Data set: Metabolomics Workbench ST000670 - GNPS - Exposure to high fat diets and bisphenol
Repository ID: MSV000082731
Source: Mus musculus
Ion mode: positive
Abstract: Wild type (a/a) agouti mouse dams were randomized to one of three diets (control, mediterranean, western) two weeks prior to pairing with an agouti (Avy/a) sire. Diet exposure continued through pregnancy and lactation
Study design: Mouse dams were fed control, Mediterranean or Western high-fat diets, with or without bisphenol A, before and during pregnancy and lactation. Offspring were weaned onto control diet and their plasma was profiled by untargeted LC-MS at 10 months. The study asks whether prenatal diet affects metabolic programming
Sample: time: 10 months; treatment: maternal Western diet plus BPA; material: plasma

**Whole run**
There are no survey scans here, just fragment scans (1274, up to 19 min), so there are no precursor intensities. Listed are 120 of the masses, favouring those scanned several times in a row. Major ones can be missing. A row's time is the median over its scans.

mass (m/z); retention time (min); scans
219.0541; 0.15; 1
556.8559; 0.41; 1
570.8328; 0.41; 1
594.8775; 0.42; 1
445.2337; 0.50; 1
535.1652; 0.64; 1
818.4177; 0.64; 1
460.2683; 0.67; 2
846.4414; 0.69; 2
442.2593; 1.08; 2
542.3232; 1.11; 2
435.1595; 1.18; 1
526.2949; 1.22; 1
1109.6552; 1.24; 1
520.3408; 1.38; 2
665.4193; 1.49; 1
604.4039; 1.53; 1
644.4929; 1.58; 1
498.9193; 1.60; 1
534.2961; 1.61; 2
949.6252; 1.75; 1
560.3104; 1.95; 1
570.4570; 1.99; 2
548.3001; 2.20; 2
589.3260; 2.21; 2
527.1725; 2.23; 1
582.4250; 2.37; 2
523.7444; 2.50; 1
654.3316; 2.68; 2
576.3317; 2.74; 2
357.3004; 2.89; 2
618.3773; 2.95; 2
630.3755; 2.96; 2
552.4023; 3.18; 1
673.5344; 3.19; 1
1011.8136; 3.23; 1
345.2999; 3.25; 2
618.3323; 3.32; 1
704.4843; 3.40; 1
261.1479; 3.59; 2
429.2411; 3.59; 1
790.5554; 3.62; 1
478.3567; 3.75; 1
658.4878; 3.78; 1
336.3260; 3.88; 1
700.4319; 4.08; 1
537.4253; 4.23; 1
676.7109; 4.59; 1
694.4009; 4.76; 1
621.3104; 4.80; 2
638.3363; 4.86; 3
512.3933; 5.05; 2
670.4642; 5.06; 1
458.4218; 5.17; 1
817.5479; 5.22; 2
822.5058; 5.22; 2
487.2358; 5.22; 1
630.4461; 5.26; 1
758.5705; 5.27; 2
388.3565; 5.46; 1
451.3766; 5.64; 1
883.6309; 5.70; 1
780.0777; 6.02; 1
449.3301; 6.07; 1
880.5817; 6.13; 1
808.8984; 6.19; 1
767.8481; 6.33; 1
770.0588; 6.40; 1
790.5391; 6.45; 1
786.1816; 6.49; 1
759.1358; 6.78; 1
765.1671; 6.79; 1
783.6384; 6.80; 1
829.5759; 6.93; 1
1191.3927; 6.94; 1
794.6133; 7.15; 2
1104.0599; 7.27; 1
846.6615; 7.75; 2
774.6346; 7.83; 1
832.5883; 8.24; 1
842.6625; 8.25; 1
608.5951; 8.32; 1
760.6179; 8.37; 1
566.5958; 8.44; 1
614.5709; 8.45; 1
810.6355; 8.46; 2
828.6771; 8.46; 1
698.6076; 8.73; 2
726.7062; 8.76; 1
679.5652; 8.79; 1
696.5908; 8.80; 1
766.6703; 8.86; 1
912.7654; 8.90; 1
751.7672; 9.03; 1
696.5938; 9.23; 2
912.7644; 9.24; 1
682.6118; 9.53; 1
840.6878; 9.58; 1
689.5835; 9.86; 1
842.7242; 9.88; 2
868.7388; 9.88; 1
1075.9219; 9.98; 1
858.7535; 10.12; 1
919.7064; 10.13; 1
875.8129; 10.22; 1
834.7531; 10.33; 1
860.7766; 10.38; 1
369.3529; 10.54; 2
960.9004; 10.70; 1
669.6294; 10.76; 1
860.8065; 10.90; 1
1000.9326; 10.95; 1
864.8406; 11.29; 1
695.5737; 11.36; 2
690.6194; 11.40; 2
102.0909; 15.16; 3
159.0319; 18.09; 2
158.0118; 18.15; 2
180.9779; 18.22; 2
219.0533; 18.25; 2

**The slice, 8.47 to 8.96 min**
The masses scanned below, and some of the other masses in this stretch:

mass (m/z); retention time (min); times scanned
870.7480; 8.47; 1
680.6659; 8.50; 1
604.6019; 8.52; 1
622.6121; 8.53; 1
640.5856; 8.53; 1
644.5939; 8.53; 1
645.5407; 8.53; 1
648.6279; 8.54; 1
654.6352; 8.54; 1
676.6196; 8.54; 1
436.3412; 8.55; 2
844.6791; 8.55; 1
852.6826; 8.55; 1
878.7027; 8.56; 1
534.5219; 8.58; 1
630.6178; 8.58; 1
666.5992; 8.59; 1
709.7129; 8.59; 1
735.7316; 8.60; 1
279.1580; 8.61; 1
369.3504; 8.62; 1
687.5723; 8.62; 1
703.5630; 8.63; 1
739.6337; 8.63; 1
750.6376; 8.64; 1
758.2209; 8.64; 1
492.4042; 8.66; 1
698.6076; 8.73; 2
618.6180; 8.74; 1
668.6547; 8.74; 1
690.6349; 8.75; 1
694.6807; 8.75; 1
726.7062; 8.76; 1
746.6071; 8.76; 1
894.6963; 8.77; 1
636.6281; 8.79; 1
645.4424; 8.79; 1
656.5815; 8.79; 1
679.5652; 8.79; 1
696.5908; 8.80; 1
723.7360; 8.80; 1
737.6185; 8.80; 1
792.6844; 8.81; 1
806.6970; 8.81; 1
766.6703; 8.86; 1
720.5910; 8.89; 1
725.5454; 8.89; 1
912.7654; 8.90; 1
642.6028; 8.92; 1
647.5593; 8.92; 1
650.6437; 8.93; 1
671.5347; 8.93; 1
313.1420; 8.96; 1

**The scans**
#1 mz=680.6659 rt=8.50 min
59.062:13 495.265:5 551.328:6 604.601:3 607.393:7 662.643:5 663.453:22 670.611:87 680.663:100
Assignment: Likely inorganic or metal-containing ion. This scan alone may not settle the call.

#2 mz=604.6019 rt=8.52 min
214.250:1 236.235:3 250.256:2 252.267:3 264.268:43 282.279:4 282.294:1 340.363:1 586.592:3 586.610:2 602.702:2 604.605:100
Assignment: The ion is C40H78NO2+. Class: Sphingolipids.
Annotated peaks:
- 604.605 precursor
- 586.592 C40H76NO+
- 282.279 C18H36NO+
- 264.268 C18H34N+
- 252.267 C17H34N+
- 236.235 C16H30N+

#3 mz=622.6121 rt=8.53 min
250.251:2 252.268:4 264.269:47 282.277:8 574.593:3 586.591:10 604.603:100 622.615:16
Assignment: ceramide; Cer 18:1;O2/22:0; C40H79NO3; [M+H]+.
Annotated peaks:
- 622.615 precursor
- 604.603 C40H78NO2+
- 586.591 C40H76NO+
- 282.277 C18H36NO+
- 264.269 C18H34N+

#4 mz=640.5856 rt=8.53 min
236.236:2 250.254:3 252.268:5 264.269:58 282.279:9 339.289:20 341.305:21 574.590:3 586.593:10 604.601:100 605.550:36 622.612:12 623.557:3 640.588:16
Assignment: The ion is C39H78NO5+. Class: Glycerolipids.
Annotated peaks:
- 640.588 precursor
- 605.550 C39H73O4+
- 341.305 C21H41O3+
- 339.289 C21H39O3+
- 282.279 C18H36NO+
- 264.269 C18H34N+
- 252.268 C17H34N+

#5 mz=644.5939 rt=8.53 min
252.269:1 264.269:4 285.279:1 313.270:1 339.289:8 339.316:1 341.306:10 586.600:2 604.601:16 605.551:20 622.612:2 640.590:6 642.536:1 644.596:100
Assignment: Comes out with scan 3, and the two masses fit one molecule, C40H79NO3, as [M+H]+ there and [M+Na]+ here. So this ion is probably C40H79NNaO3+.
Annotated peaks:
- 644.596 precursor
- 341.306 C21H41O3+
- 252.269 C17H34N+

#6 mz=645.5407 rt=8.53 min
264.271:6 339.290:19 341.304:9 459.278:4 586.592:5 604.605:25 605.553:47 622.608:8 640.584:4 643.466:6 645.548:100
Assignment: Likely formula C39H74O5 ([M+Na]+, ion C39H74NaO5+).
Annotated peaks:
- 645.548 precursor
- 341.304 C21H41O3+

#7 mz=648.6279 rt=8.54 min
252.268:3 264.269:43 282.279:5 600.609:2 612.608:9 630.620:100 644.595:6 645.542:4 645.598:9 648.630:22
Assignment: The fragments point to ceramide: Cer 18:1;O2/24:1, C42H81NO3, [M+H]+.
Annotated peaks:
- 648.630 precursor
- 630.620 C42H80NO2+
- 612.608 C42H78NO+
- 282.279 C18H36NO+
- 264.269 C18H34N+

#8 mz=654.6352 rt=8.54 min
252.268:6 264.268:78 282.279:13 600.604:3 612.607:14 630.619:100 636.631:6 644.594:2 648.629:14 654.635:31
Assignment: Ion formula probably C41H84NO4+.

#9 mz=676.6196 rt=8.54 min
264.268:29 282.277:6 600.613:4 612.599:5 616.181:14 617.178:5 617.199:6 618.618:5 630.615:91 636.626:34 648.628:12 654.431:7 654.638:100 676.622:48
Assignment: Likely inorganic or metal-containing ion.

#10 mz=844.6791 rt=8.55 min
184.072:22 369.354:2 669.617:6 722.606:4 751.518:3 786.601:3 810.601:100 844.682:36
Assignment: Ion formula probably C48H95NO8P+. Much of the strong signal is not assigned to this ion.

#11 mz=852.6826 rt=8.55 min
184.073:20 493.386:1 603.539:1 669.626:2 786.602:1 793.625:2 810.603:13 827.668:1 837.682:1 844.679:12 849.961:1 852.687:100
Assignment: Lipid: PC O-42:4 (C50H94NO7P, [M+H]+).
Annotated peaks:
- 852.687 precursor
- 184.073 C5H15NO4P+

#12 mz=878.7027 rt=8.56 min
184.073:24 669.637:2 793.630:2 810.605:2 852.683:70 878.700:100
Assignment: Ion formula probably C52H97NO7P+. This scan alone may not settle the call.
Annotated peaks:
- 878.700 precursor
- 852.683 C50H95NO7P+
- 184.073 C5H15NO4P+

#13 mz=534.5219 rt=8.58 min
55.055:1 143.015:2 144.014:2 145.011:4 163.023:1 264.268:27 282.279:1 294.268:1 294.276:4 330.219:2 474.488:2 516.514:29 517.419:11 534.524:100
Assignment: Ion formula probably C35H68NO2+. This scan alone may not settle the call.
Annotated peaks:
- 534.524 precursor
- 516.514 C35H66NO+
- 282.279 C18H36NO+
- 264.268 C18H34N+
- 55.055 C4H7+

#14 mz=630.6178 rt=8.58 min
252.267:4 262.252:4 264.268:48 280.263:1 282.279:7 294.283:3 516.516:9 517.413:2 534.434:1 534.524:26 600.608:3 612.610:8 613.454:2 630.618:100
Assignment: Comes out with scan 7, and together they fit one molecule, C42H81NO3, as [M+H]+ there and [M+H-H2O]+ here. That would make the ion C42H80NO2+.
Annotated peaks:
- 630.618 precursor
- 612.610 C42H78NO+
- 600.608 C41H78NO+
- 534.524 C35H68NO2+
- 516.516 C35H66NO+
- 282.279 C18H36NO+
- 264.268 C18H34N+
- 262.252 C18H32N+
- 252.267 C17H34N+

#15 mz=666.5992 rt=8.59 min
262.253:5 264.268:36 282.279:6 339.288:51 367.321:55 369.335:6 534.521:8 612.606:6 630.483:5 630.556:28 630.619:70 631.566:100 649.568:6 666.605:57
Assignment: The ion is C41H80NO5+. Class: Glycerolipids.
Annotated peaks:
- 666.605 precursor
- 631.566 C41H75O4+
- 534.521 C35H68NO2+
- 369.335 C23H45O3+
- 367.321 C23H43O3+
- 339.288 C21H39O3+
- 282.279 C18H36NO+
- 264.268 C18H34N+
- 262.253 C18H32N+

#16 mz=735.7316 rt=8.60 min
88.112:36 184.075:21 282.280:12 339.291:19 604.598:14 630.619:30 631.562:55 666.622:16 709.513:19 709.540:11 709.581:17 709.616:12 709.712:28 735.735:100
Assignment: Low-mass fragments fit 88.112 C5H14N+.

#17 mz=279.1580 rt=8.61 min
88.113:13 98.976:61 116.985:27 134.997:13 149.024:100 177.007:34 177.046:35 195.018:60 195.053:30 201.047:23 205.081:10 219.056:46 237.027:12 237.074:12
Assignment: The ion is C16H23O4+. Possibly formed in the source. Much of the strong signal is not assigned to this ion.

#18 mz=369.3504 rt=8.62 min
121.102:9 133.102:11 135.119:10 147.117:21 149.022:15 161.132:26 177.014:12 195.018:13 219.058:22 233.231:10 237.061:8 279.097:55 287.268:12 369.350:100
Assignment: The ion is C27H45+. This scan alone may not settle the call.

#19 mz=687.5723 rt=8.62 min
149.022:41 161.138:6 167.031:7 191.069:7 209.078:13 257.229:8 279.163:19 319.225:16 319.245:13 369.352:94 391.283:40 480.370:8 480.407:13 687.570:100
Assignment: Likely formula C47H74O3 ([M+H]+, ion C47H75O3+). Class: Steroids and steroid derivatives.
Ranked candidates for C47H74O3 [M+H]+:
- 14% CCC(CCCC(CC)C(=O)CC(=O)OC1CCC2(C)C(=CCC3C2CCC2(C)C(C(C)CCCC(C)C)CCC32)C1)CCc1ccccc1
- 4% CCC=CCC=CCC=CCC=CCC=CCC(CC(=O)O)OC1CCC2(C)C(=CCC3C2CCC2(C)C(C(C)CCCC(C)C)CCC32)C1
- 82% not listed
Annotated peaks:
- 687.570 precursor
- 369.352 C27H45+
- 319.225 C20H31O3+
- 191.069 C11H11O3+
- 149.022 C8H5O3+

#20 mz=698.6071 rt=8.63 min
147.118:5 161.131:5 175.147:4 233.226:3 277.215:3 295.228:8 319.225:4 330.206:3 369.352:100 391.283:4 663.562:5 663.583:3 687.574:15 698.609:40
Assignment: Likely formula C45H76O4 ([M+NH4]+, ion C45H80NO4+). Class: Steroids and steroid derivatives.
Annotated peaks:
- 698.609 precursor
- 369.352 C27H45+
- 319.225 C20H31O3+
- 295.228 C18H31O3+
- 161.131 C12H17+
- 147.118 C11H15+

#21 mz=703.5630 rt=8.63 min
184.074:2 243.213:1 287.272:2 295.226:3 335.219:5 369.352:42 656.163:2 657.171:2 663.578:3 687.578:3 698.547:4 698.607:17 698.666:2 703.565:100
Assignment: Ion formula probably C45H76NaO4+.

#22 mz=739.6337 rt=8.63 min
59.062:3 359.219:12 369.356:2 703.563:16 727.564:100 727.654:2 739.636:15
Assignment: The ion is C47H83N2O4+. This ion alone may not settle the call. Much of the strong signal is not assigned to this ion.

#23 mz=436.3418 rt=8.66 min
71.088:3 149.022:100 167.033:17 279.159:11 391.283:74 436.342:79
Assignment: Likely formula C26H42O4 ([M+NH4]+, ion C26H46NO4+). Class: Benzene and substituted derivatives.
Annotated peaks:
- 436.342 precursor
- 391.283 C24H39O4+
- 279.159 C16H23O4+
- 167.033 C8H7O4+
- 149.022 C8H5O3+

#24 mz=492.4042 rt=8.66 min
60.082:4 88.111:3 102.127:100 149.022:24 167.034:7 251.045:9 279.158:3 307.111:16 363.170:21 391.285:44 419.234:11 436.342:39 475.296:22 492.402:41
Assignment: Ion formula probably C30H54NO4+.
Annotated peaks:
- 492.402 precursor
- 436.342 C26H46NO4+
- 391.285 C24H39O4+
- 167.034 C8H7O4+
- 149.022 C8H5O3+
- 102.127 C6H16N+
- 60.082 C3H10N+

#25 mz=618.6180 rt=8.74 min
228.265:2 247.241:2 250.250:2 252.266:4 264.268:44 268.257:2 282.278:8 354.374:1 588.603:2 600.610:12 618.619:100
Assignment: The ion is C41H80NO2+. Class: Sphingolipids.
Annotated peaks:
- 618.619 precursor
- 600.610 C41H78NO+
- 588.603 C40H78NO+
- 282.278 C18H36NO+
- 264.268 C18H34N+
- 252.266 C17H34N+
- 247.241 C18H31+

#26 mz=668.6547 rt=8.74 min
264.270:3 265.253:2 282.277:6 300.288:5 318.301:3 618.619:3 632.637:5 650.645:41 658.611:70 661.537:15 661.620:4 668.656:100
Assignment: The ion is C42H86NO4+.

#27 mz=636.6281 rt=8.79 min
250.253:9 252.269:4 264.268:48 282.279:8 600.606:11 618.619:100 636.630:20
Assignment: Lipid: Cer 18:1;O2/23:0 (C41H81NO3, [M+H]+).
Annotated peaks:
- 636.630 precursor
- 618.619 C41H80NO2+
- 600.606 C41H78NO+
- 282.279 C18H36NO+
- 264.268 C18H34N+
- 252.269 C17H34N+
- 250.253 C17H32N+

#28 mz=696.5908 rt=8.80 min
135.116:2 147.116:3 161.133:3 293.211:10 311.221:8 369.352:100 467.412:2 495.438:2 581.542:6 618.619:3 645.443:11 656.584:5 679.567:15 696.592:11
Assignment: Likely formula C45H74O4 ([M+NH4]+, ion C45H78NO4+).
Annotated peaks:
- 696.592 precursor
- 679.567 C45H75O4+
- 369.352 C27H45+
- 311.221 C18H31O4+
- 293.211 C18H29O3+

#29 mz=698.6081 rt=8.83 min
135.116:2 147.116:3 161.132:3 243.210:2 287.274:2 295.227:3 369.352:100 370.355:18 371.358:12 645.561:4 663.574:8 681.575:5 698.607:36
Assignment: Likely formula C45H76O4 ([M+NH4]+, ion C45H80NO4+). Class: Steroids and steroid derivatives.
Annotated peaks:
- 698.607 precursor
- 663.574 C45H75O3+
- 369.352 C27H45+

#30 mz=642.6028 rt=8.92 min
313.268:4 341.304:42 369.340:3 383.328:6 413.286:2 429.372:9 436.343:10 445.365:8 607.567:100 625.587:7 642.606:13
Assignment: diacylglycerol; DG 18:0_18:0; C39H76O5; [M+NH4]+.
Annotated peaks:
- 642.606 precursor
- 607.567 C39H75O4+
- 341.304 C21H41O3+

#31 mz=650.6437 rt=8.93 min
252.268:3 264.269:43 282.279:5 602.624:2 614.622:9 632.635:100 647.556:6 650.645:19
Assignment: Level 3: Cer 18:1;O2/24:0 | C42H83NO3 | [M+H]+.
Annotated peaks:
- 650.645 precursor
- 632.635 C42H82NO2+
- 614.622 C42H80NO+
- 282.279 C18H36NO+
- 264.269 C18H34N+

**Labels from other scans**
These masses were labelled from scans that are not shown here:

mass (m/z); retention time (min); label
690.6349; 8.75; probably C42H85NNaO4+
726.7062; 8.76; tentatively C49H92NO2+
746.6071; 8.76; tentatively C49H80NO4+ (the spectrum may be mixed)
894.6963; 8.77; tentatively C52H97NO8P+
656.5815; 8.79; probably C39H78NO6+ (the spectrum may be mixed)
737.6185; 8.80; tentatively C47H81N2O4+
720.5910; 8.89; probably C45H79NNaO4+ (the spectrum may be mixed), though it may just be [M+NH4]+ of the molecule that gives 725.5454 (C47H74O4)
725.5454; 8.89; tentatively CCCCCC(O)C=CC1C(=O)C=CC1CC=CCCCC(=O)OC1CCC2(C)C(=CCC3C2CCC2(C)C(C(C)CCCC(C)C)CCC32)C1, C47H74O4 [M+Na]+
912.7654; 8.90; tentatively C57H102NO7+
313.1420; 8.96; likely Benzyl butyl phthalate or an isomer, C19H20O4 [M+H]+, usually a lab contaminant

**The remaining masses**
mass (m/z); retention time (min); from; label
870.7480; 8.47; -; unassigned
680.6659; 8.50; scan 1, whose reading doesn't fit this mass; unassigned
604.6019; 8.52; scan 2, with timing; probably [M+H-H2O]+ of the molecule that gives 622.6121 (Cer 18:1;O2/22:0)
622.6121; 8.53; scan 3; Cer 18:1;O2/22:0, C40H79NO3 [M+H]+
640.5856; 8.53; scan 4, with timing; probably [M+NH4]+ of the molecule that gives 645.5407 (C39H74O5)
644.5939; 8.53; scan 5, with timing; probably [M+Na]+ of the molecule that gives 622.6121 (Cer 18:1;O2/22:0)
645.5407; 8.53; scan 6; probably C39H74O5 [M+Na]+
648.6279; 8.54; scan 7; Cer 18:1;O2/24:1, C42H81NO3 [M+H]+
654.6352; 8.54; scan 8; tentatively C41H84NO4+
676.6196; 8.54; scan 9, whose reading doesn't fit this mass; unassigned
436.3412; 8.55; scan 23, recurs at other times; probably C26H42O4 [M+NH4]+ (perhaps background, or a peak's tail)
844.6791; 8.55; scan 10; tentatively C48H95NO8P+ (the spectrum may be mixed)
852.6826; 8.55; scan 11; PC O-42:4, C50H94NO7P [M+H]+
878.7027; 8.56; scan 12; tentatively C52H97NO7P+
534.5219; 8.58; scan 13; tentatively C35H68NO2+
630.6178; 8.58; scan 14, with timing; probably [M+H-H2O]+ of the molecule that gives 648.6279 (Cer 18:1;O2/24:1)
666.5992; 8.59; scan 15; C41H80NO5+
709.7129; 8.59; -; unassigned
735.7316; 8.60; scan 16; unassigned
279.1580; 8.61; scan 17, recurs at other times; probably C16H23O4+ (the spectrum may be mixed) (perhaps background, or a peak's tail)
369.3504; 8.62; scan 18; probably C27H45+
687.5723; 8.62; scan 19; probably C47H74O3 [M+H]+
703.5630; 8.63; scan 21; tentatively C45H76NaO4+
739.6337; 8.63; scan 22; probably C47H83N2O4+ (the spectrum may be mixed)
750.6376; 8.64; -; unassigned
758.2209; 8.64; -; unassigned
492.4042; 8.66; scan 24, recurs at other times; tentatively C30H54NO4+ (perhaps background, or a peak's tail)
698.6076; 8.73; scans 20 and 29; probably C45H76O4 [M+NH4]+
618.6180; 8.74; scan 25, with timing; probably [M+H-H2O]+ of the molecule that gives 636.6281 (Cer 18:1;O2/23:0)
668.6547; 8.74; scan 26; probably C42H86NO4+
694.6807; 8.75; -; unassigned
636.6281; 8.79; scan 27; Cer 18:1;O2/23:0, C41H81NO3 [M+H]+
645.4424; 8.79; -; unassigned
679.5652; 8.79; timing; probably [M+H]+ of the molecule that gives 696.5908 (C45H74O4)
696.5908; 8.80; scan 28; probably C45H74O4 [M+NH4]+
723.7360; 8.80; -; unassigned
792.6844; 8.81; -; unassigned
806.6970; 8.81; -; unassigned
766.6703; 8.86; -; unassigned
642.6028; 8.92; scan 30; DG 18:0_18:0, C39H76O5 [M+NH4]+
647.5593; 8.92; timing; probably [M+Na]+ of the molecule that gives 642.6028 (DG 18:0_18:0)
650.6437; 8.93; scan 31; Cer 18:1;O2/24:0, C42H83NO3 [M+H]+
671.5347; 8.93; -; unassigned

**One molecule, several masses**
- At 8.53 min, 3 masses probably come from one molecule, Cer 18:1;O2/22:0 (C40H79NO3): 622.6121 [M+H]+, 644.5939 [M+Na]+ and 604.6019 [M+H-H2O]+.
- At 8.53 min, 2 masses probably come from one molecule, C39H74O5: 645.5407 [M+Na]+ and 640.5856 [M+NH4]+.
- At 8.54 min, 2 masses probably come from one molecule, Cer 18:1;O2/24:1 (C42H81NO3): 648.6279 [M+H]+ and 630.6178 [M+H-H2O]+.
- At 8.79 min, 2 masses probably come from one molecule, Cer 18:1;O2/23:0 (C41H81NO3): 636.6281 [M+H]+ and 618.6180 [M+H-H2O]+.
- At 8.80 min, 2 masses probably come from one molecule, C45H74O4: 696.5908 [M+NH4]+ and 679.5652 [M+H]+.
- At 8.92 min, 2 masses probably come from one molecule, DG 18:0_18:0 (C39H76O5): 642.6028 [M+NH4]+ and 647.5593 [M+Na]+.